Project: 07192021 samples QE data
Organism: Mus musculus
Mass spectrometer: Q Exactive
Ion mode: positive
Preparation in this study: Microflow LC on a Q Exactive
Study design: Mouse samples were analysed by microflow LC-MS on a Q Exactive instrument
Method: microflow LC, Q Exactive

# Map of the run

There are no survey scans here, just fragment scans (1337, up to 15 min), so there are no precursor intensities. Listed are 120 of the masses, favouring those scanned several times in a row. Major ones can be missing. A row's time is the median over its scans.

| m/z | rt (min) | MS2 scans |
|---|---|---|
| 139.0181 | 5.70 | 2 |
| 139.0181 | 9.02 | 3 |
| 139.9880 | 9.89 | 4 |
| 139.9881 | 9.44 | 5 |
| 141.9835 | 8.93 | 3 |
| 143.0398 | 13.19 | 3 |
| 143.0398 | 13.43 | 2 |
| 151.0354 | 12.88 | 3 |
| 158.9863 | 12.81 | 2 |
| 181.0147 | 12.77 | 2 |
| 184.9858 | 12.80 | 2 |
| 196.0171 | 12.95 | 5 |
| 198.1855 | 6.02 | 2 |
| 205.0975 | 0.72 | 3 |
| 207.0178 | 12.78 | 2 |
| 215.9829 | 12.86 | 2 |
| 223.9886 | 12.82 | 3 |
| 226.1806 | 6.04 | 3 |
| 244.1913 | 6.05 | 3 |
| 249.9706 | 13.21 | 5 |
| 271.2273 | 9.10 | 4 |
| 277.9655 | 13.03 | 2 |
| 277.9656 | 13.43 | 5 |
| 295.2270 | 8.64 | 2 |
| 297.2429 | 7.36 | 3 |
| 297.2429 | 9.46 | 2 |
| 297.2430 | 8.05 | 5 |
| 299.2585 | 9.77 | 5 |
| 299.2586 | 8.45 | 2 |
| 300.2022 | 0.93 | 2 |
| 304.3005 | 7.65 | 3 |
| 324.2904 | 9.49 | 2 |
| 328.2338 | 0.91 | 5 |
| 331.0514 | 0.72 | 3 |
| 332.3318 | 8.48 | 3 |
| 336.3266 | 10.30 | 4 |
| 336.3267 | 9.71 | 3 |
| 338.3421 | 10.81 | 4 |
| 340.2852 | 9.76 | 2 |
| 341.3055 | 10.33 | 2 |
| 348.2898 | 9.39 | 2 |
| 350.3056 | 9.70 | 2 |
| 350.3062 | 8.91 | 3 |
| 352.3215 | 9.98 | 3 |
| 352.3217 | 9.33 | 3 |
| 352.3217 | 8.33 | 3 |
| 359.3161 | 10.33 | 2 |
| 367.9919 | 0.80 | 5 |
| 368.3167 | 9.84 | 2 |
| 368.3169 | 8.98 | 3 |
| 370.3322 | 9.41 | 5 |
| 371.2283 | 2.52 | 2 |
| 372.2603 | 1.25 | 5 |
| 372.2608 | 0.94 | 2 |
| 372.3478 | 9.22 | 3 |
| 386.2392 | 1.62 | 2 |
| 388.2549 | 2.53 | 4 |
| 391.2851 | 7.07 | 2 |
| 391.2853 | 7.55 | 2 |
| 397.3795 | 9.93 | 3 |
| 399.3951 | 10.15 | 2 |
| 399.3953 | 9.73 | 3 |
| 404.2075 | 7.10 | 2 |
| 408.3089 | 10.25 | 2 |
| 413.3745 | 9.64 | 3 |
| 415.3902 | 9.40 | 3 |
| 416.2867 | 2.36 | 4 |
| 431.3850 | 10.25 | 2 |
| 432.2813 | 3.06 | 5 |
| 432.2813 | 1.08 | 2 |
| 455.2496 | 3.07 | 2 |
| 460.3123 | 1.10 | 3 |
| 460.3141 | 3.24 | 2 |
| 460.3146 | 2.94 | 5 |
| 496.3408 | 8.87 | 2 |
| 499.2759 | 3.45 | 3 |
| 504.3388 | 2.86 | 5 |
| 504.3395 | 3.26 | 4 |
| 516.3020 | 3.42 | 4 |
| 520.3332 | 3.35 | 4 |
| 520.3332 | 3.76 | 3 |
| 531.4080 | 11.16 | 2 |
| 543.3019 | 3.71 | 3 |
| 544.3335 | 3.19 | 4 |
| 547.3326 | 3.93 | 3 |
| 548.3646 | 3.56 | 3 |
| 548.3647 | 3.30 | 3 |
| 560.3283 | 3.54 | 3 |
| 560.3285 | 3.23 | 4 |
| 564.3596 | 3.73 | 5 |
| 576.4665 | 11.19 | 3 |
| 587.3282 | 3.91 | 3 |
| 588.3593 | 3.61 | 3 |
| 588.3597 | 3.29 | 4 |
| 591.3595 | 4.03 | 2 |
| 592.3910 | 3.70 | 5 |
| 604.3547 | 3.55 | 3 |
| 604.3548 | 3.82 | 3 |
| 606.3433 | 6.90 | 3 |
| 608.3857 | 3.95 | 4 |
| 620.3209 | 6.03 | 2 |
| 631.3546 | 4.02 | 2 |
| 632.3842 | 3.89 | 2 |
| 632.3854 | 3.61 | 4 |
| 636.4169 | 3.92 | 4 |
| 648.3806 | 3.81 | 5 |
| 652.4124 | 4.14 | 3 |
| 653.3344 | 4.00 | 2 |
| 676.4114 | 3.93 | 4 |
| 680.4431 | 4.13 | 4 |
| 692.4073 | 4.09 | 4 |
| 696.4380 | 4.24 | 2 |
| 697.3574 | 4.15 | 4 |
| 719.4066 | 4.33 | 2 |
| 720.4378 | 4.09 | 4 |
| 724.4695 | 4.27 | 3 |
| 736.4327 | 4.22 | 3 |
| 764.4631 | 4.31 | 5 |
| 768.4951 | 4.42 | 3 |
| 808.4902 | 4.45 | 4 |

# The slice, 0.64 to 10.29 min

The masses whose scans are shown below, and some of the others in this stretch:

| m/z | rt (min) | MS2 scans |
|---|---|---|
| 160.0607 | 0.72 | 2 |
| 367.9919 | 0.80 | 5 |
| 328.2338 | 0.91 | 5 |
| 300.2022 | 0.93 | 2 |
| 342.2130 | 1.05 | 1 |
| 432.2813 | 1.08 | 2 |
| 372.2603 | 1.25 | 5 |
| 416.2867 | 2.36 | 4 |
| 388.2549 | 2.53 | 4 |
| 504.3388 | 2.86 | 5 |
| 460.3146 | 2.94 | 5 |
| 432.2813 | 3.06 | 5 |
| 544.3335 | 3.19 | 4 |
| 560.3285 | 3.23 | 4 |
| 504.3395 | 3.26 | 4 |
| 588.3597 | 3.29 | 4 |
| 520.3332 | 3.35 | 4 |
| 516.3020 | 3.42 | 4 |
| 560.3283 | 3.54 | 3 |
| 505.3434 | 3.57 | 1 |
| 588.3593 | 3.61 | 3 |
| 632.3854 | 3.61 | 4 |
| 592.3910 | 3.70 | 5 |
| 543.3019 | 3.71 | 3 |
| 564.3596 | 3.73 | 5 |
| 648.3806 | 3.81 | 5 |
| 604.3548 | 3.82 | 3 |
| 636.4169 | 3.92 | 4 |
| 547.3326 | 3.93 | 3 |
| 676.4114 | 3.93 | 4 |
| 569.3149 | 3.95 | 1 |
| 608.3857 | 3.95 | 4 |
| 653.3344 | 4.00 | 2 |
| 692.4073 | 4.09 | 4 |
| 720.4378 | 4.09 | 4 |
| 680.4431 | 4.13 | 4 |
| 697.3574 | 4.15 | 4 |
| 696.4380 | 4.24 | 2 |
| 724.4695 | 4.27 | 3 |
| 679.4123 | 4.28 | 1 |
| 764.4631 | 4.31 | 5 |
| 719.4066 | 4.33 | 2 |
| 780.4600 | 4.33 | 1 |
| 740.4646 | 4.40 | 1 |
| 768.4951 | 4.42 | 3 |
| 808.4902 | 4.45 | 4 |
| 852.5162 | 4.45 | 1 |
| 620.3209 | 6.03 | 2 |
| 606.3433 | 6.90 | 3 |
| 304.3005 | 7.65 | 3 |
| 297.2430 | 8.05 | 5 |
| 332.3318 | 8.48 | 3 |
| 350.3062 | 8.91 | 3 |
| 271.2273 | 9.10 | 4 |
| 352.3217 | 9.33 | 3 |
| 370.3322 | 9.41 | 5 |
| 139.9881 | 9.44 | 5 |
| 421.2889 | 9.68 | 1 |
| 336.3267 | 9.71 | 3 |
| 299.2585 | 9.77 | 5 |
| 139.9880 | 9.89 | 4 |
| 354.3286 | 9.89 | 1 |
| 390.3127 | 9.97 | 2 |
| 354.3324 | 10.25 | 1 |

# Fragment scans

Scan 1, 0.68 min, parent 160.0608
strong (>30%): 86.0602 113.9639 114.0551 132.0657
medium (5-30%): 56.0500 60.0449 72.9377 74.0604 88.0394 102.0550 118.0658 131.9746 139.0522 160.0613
Tentative composition C6H10NO4+. May be an in-source fragment. (p = 0.75).
Annotated peaks:
  56.0500 = C3H6N+ (loss of C3H4O4)
  60.0449 = C2H6NO+ (loss of C4H4O3)
  74.0604 = C3H8NO+ (loss of C3H2O3)
  86.0602 = C4H8NO+ (loss of C2H2O3)
  88.0394 = C3H6NO2+ (loss of C3H4O2)
  102.0550 = C4H8NO2+ (loss of C2H2O2)
  114.0551 = C5H8NO2+ (loss of CH2O2)
  132.0657 = C5H10NO3+ (loss of CO)
  160.0613 = C6H10NO4+ precursor

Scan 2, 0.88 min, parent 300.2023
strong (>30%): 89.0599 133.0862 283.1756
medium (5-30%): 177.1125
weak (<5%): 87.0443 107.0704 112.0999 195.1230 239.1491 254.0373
Tentatively Hexaethylene glycol, OCCOCCOCCOCCOCCOCCO (C12H26O7, [M+NH4]+). (p = 0.63).
Annotated peaks:
  89.0599 = C4H9O2+
  133.0862 = C6H13O3+
  283.1756 = C12H27O7+ (loss of NH3)
Ranked candidates for C12H26O7 [M+NH4]+:
  Hexaethylene glycol, OCCOCCOCCOCCOCCOCCO 63%
  none of these 37%

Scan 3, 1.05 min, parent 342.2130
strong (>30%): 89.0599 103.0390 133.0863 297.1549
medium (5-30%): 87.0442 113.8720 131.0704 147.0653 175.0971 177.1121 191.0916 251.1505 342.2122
[M+NH4]+ of C14H28O8; a weak lead is CCOC(=O)COCCOCCOCCOCCOCCO or something close to it. (p = 0.51).
Annotated peaks:
  87.0442 = C4H7O2+
  89.0599 = C4H9O2+
  103.0390 = C4H7O3+
  131.0704 = C6H11O3+
  133.0863 = C6H13O3+
  147.0653 = C6H11O4+
  175.0971 = C8H15O4+
  177.1121 = C8H17O4+ (loss of C6H15NO4)
  297.1549 = C12H25O8+ (loss of C2H7N)
  342.2122 = C14H32NO8+ precursor
Ranked candidates for C14H28O8 [M+NH4]+:
  CCOC(=O)COCCOCCOCCOCCOCCO 42%
  none of these 58%

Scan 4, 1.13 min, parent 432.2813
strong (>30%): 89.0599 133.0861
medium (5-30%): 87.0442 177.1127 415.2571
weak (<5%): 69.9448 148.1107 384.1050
Likely Nonaethylene glycol, OCCOCCOCCOCCOCCOCCOCCOCCOCCO (C18H38O10, [M+NH4]+). (p = 0.87).
Annotated peaks:
  87.0442 = C4H7O2+
  89.0599 = C4H9O2+ from *CCOCCO
  133.0861 = C6H13O3+ from *CCOCCOCCO
  177.1127 = C8H17O4+ from *CCOCCOCCOCCO
Ranked candidates for C18H38O10 [M+NH4]+:
  Nonaethylene glycol, OCCOCCOCCOCCOCCOCCOCCOCCOCCO 87%
  none of these 13%

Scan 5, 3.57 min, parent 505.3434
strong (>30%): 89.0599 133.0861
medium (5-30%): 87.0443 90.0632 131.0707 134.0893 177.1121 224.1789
Small ions: 133.0861 C6H13O3+, 131.0707 C6H11O3+, 89.0599 C4H9O2+, 87.0443 C4H7O2+.

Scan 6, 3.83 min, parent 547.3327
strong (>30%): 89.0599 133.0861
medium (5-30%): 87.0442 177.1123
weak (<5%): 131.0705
Likely dodecaethylene glycol, OCCOCCOCCOCCOCCOCCOCCOCCOCCOCCOCCOCCO (C24H50O13, [M+H]+). (p = 0.84).
Annotated peaks:
  87.0442 = C4H7O2+
  89.0599 = C4H9O2+ from *CCOCCO
  133.0861 = C6H13O3+ from *CCOCCOCCO
  177.1123 = C8H17O4+ from *CCOCCOCCOCCO
Ranked candidates for C24H50O13 [M+H]+:
  dodecaethylene glycol, OCCOCCOCCOCCOCCOCCOCCOCCOCCOCCOCCOCCO 84%
  none of these 16%

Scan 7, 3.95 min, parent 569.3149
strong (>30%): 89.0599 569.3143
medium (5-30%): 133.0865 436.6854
Comes out with scan 6, and together they fit one molecule, C24H50O13, as [M+H]+ there and [M+Na]+ here. Likely dodecaethylene glycol, OCCOCCOCCOCCOCCOCCOCCOCCOCCOCCOCCOCCO (C24H50O13, [M+Na]+). (p = 0.89).
Annotated peaks:
  89.0599 = C4H9O2+ from *CCOCCO
  133.0865 = C6H13O3+ from *CCOCCOCCO
  569.3143 = C24H50NaO13+ precursor
Ranked candidates for C24H50O13 [M+Na]+:
  dodecaethylene glycol, OCCOCCOCCOCCOCCOCCOCCOCCOCCOCCOCCOCCO 89%
  none of these 11%

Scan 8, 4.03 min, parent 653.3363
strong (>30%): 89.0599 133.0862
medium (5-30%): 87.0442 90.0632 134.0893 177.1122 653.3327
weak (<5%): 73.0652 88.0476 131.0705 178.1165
C28H54NaO15+; most likely C28H54O15 as [M+Na]+. No structure assigned. This ion alone may not settle the call. (p = 0.72).
Annotated peaks:
  87.0442 = C4H7O2+
  89.0599 = C4H9O2+
  133.0862 = C6H13O3+
  177.1122 = C8H17O4+
  653.3327 = C28H54NaO15+ precursor

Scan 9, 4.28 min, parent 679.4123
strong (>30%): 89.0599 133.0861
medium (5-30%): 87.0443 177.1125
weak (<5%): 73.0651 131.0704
Likely HO-PEG15-OH, OCCOCCOCCOCCOCCOCCOCCOCCOCCOCCOCCOCCOCCOCCOCCO (C30H62O16, [M+H]+). (p = 0.86).
Annotated peaks:
  87.0443 = C4H7O2+
  89.0599 = C4H9O2+ from *CCOCCO
  133.0861 = C6H13O3+ from *CCOCCOCCO
  177.1125 = C8H17O4+ from *CCOCCOCCOCCO
Ranked candidates for C30H62O16 [M+H]+:
  HO-PEG15-OH, OCCOCCOCCOCCOCCOCCOCCOCCOCCOCCOCCOCCOCCOCCOCCO 86%
  none of these 14%

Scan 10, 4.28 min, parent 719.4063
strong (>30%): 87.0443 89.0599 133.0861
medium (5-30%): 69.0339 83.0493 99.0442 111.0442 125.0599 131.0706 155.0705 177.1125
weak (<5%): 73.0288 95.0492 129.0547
Tentative composition C32H63O17+. This ion alone may not settle the call. (p = 0.82).
Annotated peaks:
  69.0339 = C4H5O+
  73.0288 = C3H5O2+
  83.0493 = C5H7O+
  87.0443 = C4H7O2+
  89.0599 = C4H9O2+
  99.0442 = C5H7O2+
  111.0442 = C6H7O2+
  125.0599 = C7H9O2+
  131.0706 = C6H11O3+
  133.0861 = C6H13O3+
  155.0705 = C8H11O3+
  177.1125 = C8H17O4+

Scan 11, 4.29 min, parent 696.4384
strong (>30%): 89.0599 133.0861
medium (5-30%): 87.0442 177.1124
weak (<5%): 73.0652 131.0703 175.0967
Comes out with scan 9, and the two masses fit one molecule, C30H62O16, as [M+H]+ there and [M+NH4]+ here. Likely HO-PEG15-OH, OCCOCCOCCOCCOCCOCCOCCOCCOCCOCCOCCOCCOCCOCCOCCO (C30H62O16, [M+NH4]+). (p = 0.89).
Annotated peaks:
  87.0442 = C4H7O2+
  89.0599 = C4H9O2+ from *CCOCCO
  133.0861 = C6H13O3+ from *CCOCCOCCO
  177.1124 = C8H17O4+ from *CCOCCOCCOCCO
Ranked candidates for C30H62O16 [M+NH4]+:
  HO-PEG15-OH, OCCOCCOCCOCCOCCOCCOCCOCCOCCOCCOCCOCCOCCOCCOCCO 89%
  none of these 11%

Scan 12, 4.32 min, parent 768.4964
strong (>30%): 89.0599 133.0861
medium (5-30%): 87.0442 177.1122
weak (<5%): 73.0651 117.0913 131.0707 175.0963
C34H74NO17+; most likely C34H70O17 as [M+NH4]+. No structure assigned. (p = 0.83).
Annotated peaks:
  87.0442 = C4H7O2+
  89.0599 = C4H9O2+
  133.0861 = C6H13O3+
  177.1122 = C8H17O4+
Ranked candidates for C34H70O17 [M+NH4]+:
  CCOCCOCCOCCOCCOCCOCCOCCOCCOCCOCCOCCOCCOCCOCCOCCOCCO (in silico) 14%
  none of these 86%

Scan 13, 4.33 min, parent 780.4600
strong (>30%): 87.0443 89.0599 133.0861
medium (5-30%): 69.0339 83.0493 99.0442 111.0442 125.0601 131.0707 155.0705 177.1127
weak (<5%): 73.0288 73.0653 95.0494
Small ions: 155.0705 C8H11O3+, 133.0861 C6H13O3+, 131.0707 C6H11O3+, 125.0601 C7H9O2+, 111.0442 C6H7O2+, 99.0442 C5H7O2+, 89.0599 C4H9O2+, 87.0443 C4H7O2+, 83.0493 C5H7O+, 69.0339 C4H5O+.

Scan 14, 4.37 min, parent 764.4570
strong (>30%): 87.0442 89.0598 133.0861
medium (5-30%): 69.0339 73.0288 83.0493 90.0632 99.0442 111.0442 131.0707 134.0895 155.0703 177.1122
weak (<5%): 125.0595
Small ions: 155.0703 C8H11O3+, 133.0861 C6H13O3+, 131.0707 C6H11O3+, 111.0442 C6H7O2+, 99.0442 C5H7O2+, 89.0598 C4H9O2+, 87.0442 C4H7O2+, 83.0493 C5H7O+, 73.0288 C3H5O2+, 69.0339 C4H5O+.

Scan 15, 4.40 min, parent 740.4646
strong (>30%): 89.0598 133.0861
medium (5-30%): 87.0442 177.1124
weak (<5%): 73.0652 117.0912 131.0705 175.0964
Likely HO-PEG16-OH, OCCOCCOCCOCCOCCOCCOCCOCCOCCOCCOCCOCCOCCOCCOCCOCCO (C32H66O17, [M+NH4]+). (p = 0.84).
Annotated peaks:
  87.0442 = C4H7O2+
  89.0598 = C4H9O2+ from *CCOCCO
  131.0705 = C6H11O3+
  133.0861 = C6H13O3+ from *CCOCCOCCO
  177.1124 = C8H17O4+ from *CCOCCOCCOCCO
Ranked candidates for C32H66O17 [M+NH4]+:
  HO-PEG16-OH, OCCOCCOCCOCCOCCOCCOCCOCCOCCOCCOCCOCCOCCOCCOCCOCCO 84%
  none of these 16%

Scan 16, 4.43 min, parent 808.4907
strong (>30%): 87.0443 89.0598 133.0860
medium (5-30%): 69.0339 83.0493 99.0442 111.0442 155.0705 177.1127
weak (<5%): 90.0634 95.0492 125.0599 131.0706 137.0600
Small ions: 155.0705 C8H11O3+, 133.0860 C6H13O3+, 111.0442 C6H7O2+, 99.0442 C5H7O2+, 89.0598 C4H9O2+, 87.0443 C4H7O2+, 83.0493 C5H7O+, 69.0339 C4H5O+.

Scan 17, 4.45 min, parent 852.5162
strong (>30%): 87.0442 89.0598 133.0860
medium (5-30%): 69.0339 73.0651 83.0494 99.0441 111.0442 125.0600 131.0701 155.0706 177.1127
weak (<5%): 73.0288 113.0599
Small ions: 155.0706 C8H11O3+, 133.0860 C6H13O3+, 131.0701 C6H11O3+, 125.0600 C7H9O2+, 111.0442 C6H7O2+, 99.0441 C5H7O2+, 89.0598 C4H9O2+, 87.0442 C4H7O2+, 83.0494 C5H7O+, 73.0651 C4H9O+, 69.0339 C4H5O+.

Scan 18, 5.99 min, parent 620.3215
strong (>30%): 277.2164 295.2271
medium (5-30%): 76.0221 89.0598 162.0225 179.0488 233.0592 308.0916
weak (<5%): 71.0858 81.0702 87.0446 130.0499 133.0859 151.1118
Tentative composition C28H50N3O10S+. (p = 0.88).
Annotated peaks:
  76.0221 = C2H6NS+
  89.0598 = C4H9O2+
  151.1118 = C10H15O+
  162.0225 = C5H8NO3S+
  277.2164 = C18H29O2+
  295.2271 = C18H31O3+

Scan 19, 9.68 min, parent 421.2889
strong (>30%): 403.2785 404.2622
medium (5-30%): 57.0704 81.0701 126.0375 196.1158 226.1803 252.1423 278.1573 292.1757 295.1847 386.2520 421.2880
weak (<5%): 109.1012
Tentative composition C24H41N2O2S+. (p = 0.87).
Annotated peaks:
  57.0704 = C4H9+
  81.0701 = C6H9+
  109.1012 = C8H13+
  126.0375 = C6H8NS+
  196.1158 = C11H18NS+
  226.1803 = C13H24NO2+ (loss of C11H17NS)
  252.1423 = C14H22NOS+ (loss of C10H19NO)
  278.1573 = C16H24NOS+ (loss of C8H17NO)
  295.1847 = C16H27N2OS+ (loss of C8H14O)
  386.2520 = C24H36NOS+ (loss of H2O + NH3)
  403.2785 = C24H39N2OS+ (loss of H2O)
  404.2622 = C24H38NO2S+ (loss of NH3)
  421.2880 = C24H41N2O2S+ precursor

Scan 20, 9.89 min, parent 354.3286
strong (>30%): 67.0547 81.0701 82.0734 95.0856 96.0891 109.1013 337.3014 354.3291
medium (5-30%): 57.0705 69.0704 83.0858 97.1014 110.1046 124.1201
Losses from the precursor: NH3 to 337.3014. Small ions: 109.1013 C8H13+, 97.1014 C7H13+, 95.0856 C7H11+, 83.0858 C6H11+, 81.0701 C6H9+, 69.0704 C5H9+, 67.0547 C5H7+, 57.0705 C4H9+.

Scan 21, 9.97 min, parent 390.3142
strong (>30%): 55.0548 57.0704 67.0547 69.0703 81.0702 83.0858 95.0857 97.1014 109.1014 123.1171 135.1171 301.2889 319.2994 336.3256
Small ions: 135.1171 C10H15+, 123.1171 C9H15+, 109.1014 C8H13+, 97.1014 C7H13+, 95.0857 C7H11+, 83.0858 C6H11+, 81.0702 C6H9+, 69.0703 C5H9+, 67.0547 C5H7+, 57.0704 C4H9+, 55.0548 C4H7+.

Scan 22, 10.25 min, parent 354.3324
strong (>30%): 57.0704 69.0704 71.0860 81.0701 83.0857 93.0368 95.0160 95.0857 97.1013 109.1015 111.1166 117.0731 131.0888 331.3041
Small ions: 111.1166 C8H15+, 109.1015 C8H13+, 97.1013 C7H13+, 95.0857 C7H11+, 83.0857 C6H11+, 81.0701 C6H9+, 71.0860 C5H11+, 69.0704 C5H9+, 57.0704 C4H9+.

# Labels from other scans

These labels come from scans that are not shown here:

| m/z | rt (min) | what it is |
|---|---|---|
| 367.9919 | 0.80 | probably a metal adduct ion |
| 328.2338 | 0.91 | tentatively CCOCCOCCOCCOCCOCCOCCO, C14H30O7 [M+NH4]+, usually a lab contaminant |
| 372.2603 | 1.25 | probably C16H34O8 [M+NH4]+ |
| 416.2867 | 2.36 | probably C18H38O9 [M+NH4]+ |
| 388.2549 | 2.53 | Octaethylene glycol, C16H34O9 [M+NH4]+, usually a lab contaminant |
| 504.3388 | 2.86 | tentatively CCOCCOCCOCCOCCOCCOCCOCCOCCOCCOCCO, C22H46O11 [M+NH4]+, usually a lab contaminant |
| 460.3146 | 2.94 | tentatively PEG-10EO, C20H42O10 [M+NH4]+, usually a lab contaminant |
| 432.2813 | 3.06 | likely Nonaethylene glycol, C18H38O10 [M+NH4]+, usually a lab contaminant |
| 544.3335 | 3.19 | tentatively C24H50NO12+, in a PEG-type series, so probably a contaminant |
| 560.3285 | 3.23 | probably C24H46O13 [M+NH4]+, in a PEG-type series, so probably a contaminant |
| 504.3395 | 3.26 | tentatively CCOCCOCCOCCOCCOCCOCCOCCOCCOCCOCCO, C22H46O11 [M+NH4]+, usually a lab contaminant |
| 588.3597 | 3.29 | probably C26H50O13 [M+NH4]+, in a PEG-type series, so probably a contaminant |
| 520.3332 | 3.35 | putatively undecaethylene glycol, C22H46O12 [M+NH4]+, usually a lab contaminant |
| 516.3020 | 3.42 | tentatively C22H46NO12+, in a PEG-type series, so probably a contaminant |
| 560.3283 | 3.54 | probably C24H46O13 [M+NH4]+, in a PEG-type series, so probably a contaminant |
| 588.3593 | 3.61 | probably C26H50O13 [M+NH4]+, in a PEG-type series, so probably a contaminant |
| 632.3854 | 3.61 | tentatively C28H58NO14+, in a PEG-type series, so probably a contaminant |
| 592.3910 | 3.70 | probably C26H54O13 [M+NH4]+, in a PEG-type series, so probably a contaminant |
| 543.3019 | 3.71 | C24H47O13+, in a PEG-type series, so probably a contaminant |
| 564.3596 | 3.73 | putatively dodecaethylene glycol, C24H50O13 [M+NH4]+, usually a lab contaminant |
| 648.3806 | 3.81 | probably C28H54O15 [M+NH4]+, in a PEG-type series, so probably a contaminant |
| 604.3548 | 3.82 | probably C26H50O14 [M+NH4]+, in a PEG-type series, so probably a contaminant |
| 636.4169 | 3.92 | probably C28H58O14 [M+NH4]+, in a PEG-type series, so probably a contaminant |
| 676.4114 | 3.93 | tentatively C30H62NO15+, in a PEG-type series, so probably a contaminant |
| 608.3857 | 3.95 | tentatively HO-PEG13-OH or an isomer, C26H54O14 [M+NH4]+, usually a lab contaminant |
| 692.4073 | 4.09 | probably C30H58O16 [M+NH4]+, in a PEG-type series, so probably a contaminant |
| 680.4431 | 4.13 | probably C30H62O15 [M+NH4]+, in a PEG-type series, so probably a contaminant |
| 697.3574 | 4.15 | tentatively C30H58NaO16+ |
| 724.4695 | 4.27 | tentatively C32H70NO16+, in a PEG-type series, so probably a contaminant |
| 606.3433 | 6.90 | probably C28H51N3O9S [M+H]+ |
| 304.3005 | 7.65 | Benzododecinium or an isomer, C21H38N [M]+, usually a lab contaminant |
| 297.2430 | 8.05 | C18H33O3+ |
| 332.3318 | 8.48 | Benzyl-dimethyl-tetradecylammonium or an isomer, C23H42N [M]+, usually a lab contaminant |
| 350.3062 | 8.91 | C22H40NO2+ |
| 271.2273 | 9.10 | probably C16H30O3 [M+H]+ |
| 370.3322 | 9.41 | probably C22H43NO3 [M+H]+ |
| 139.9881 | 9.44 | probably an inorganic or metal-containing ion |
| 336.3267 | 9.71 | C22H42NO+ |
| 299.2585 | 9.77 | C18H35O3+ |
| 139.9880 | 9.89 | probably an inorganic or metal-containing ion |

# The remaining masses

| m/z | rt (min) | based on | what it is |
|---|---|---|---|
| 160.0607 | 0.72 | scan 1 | tentatively C6H10NO4+ |
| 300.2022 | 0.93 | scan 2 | tentatively Hexaethylene glycol, C12H26O7 [M+NH4]+, usually a lab contaminant |
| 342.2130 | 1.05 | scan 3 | tentatively CCOC(=O)COCCOCCOCCOCCOCCO or an isomer, C14H28O8 [M+NH4]+, usually a lab contaminant |
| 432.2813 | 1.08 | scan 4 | likely Nonaethylene glycol, C18H38O10 [M+NH4]+, usually a lab contaminant |
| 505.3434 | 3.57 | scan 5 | not assigned |
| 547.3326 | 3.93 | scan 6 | likely dodecaethylene glycol, C24H50O13 [M+H]+, usually a lab contaminant |
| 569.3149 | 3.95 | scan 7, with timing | probably [M+Na]+ of the molecule that gives 547.3326 (likely dodecaethylene glycol), usually a lab contaminant |
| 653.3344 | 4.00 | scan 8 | probably C28H54O15 [M+Na]+, in a PEG-type series, so probably a contaminant |
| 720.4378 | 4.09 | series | probably a PEG-type polymer or detergent, in a series 44.026 Da apart in neutral mass |
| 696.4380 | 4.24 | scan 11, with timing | probably [M+NH4]+ of the molecule that gives 679.4123 (likely HO-PEG15-OH), usually a lab contaminant |
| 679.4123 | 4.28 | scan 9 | likely HO-PEG15-OH, C30H62O16 [M+H]+, usually a lab contaminant |
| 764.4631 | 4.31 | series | probably a PEG-type polymer or detergent, in a series 44.026 Da apart in neutral mass |
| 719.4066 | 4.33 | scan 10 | tentatively C32H63O17+, in a PEG-type series, so probably a contaminant |
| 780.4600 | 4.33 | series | probably a PEG-type polymer or detergent, in a series 44.026 Da apart in neutral mass |
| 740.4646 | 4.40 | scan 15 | likely HO-PEG16-OH, C32H66O17 [M+NH4]+, usually a lab contaminant |
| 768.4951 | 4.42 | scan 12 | probably C34H70O17 [M+NH4]+, in a PEG-type series, so probably a contaminant |
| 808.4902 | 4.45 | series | probably a PEG-type polymer or detergent, in a series 44.026 Da apart in neutral mass |
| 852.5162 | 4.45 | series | probably a PEG-type polymer or detergent, in a series 44.026 Da apart in neutral mass |
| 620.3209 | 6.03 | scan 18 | tentatively C28H50N3O10S+ |
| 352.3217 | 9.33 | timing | probably [M+H-H2O]+ of the molecule that gives 370.3322 (C22H43NO3) |
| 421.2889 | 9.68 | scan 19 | tentatively C24H41N2O2S+ |
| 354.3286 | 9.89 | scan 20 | not assigned |
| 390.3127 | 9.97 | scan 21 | not assigned |
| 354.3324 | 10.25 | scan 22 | not assigned |

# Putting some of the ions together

- At 3.93 min, 2 masses probably come from one molecule, likely dodecaethylene glycol (C24H50O13), usually a lab contaminant: 547.3326 [M+H]+ and 569.3149 [M+Na]+.
- At 4.28 min, 2 masses probably come from one molecule, likely HO-PEG15-OH (C30H62O16), usually a lab contaminant: 679.4123 [M+H]+ and 696.4380 [M+NH4]+.
- At 9.41 min, 2 masses probably come from one molecule, C22H43NO3: 370.3322 [M+H]+ and 352.3217 [M+H-H2O]+.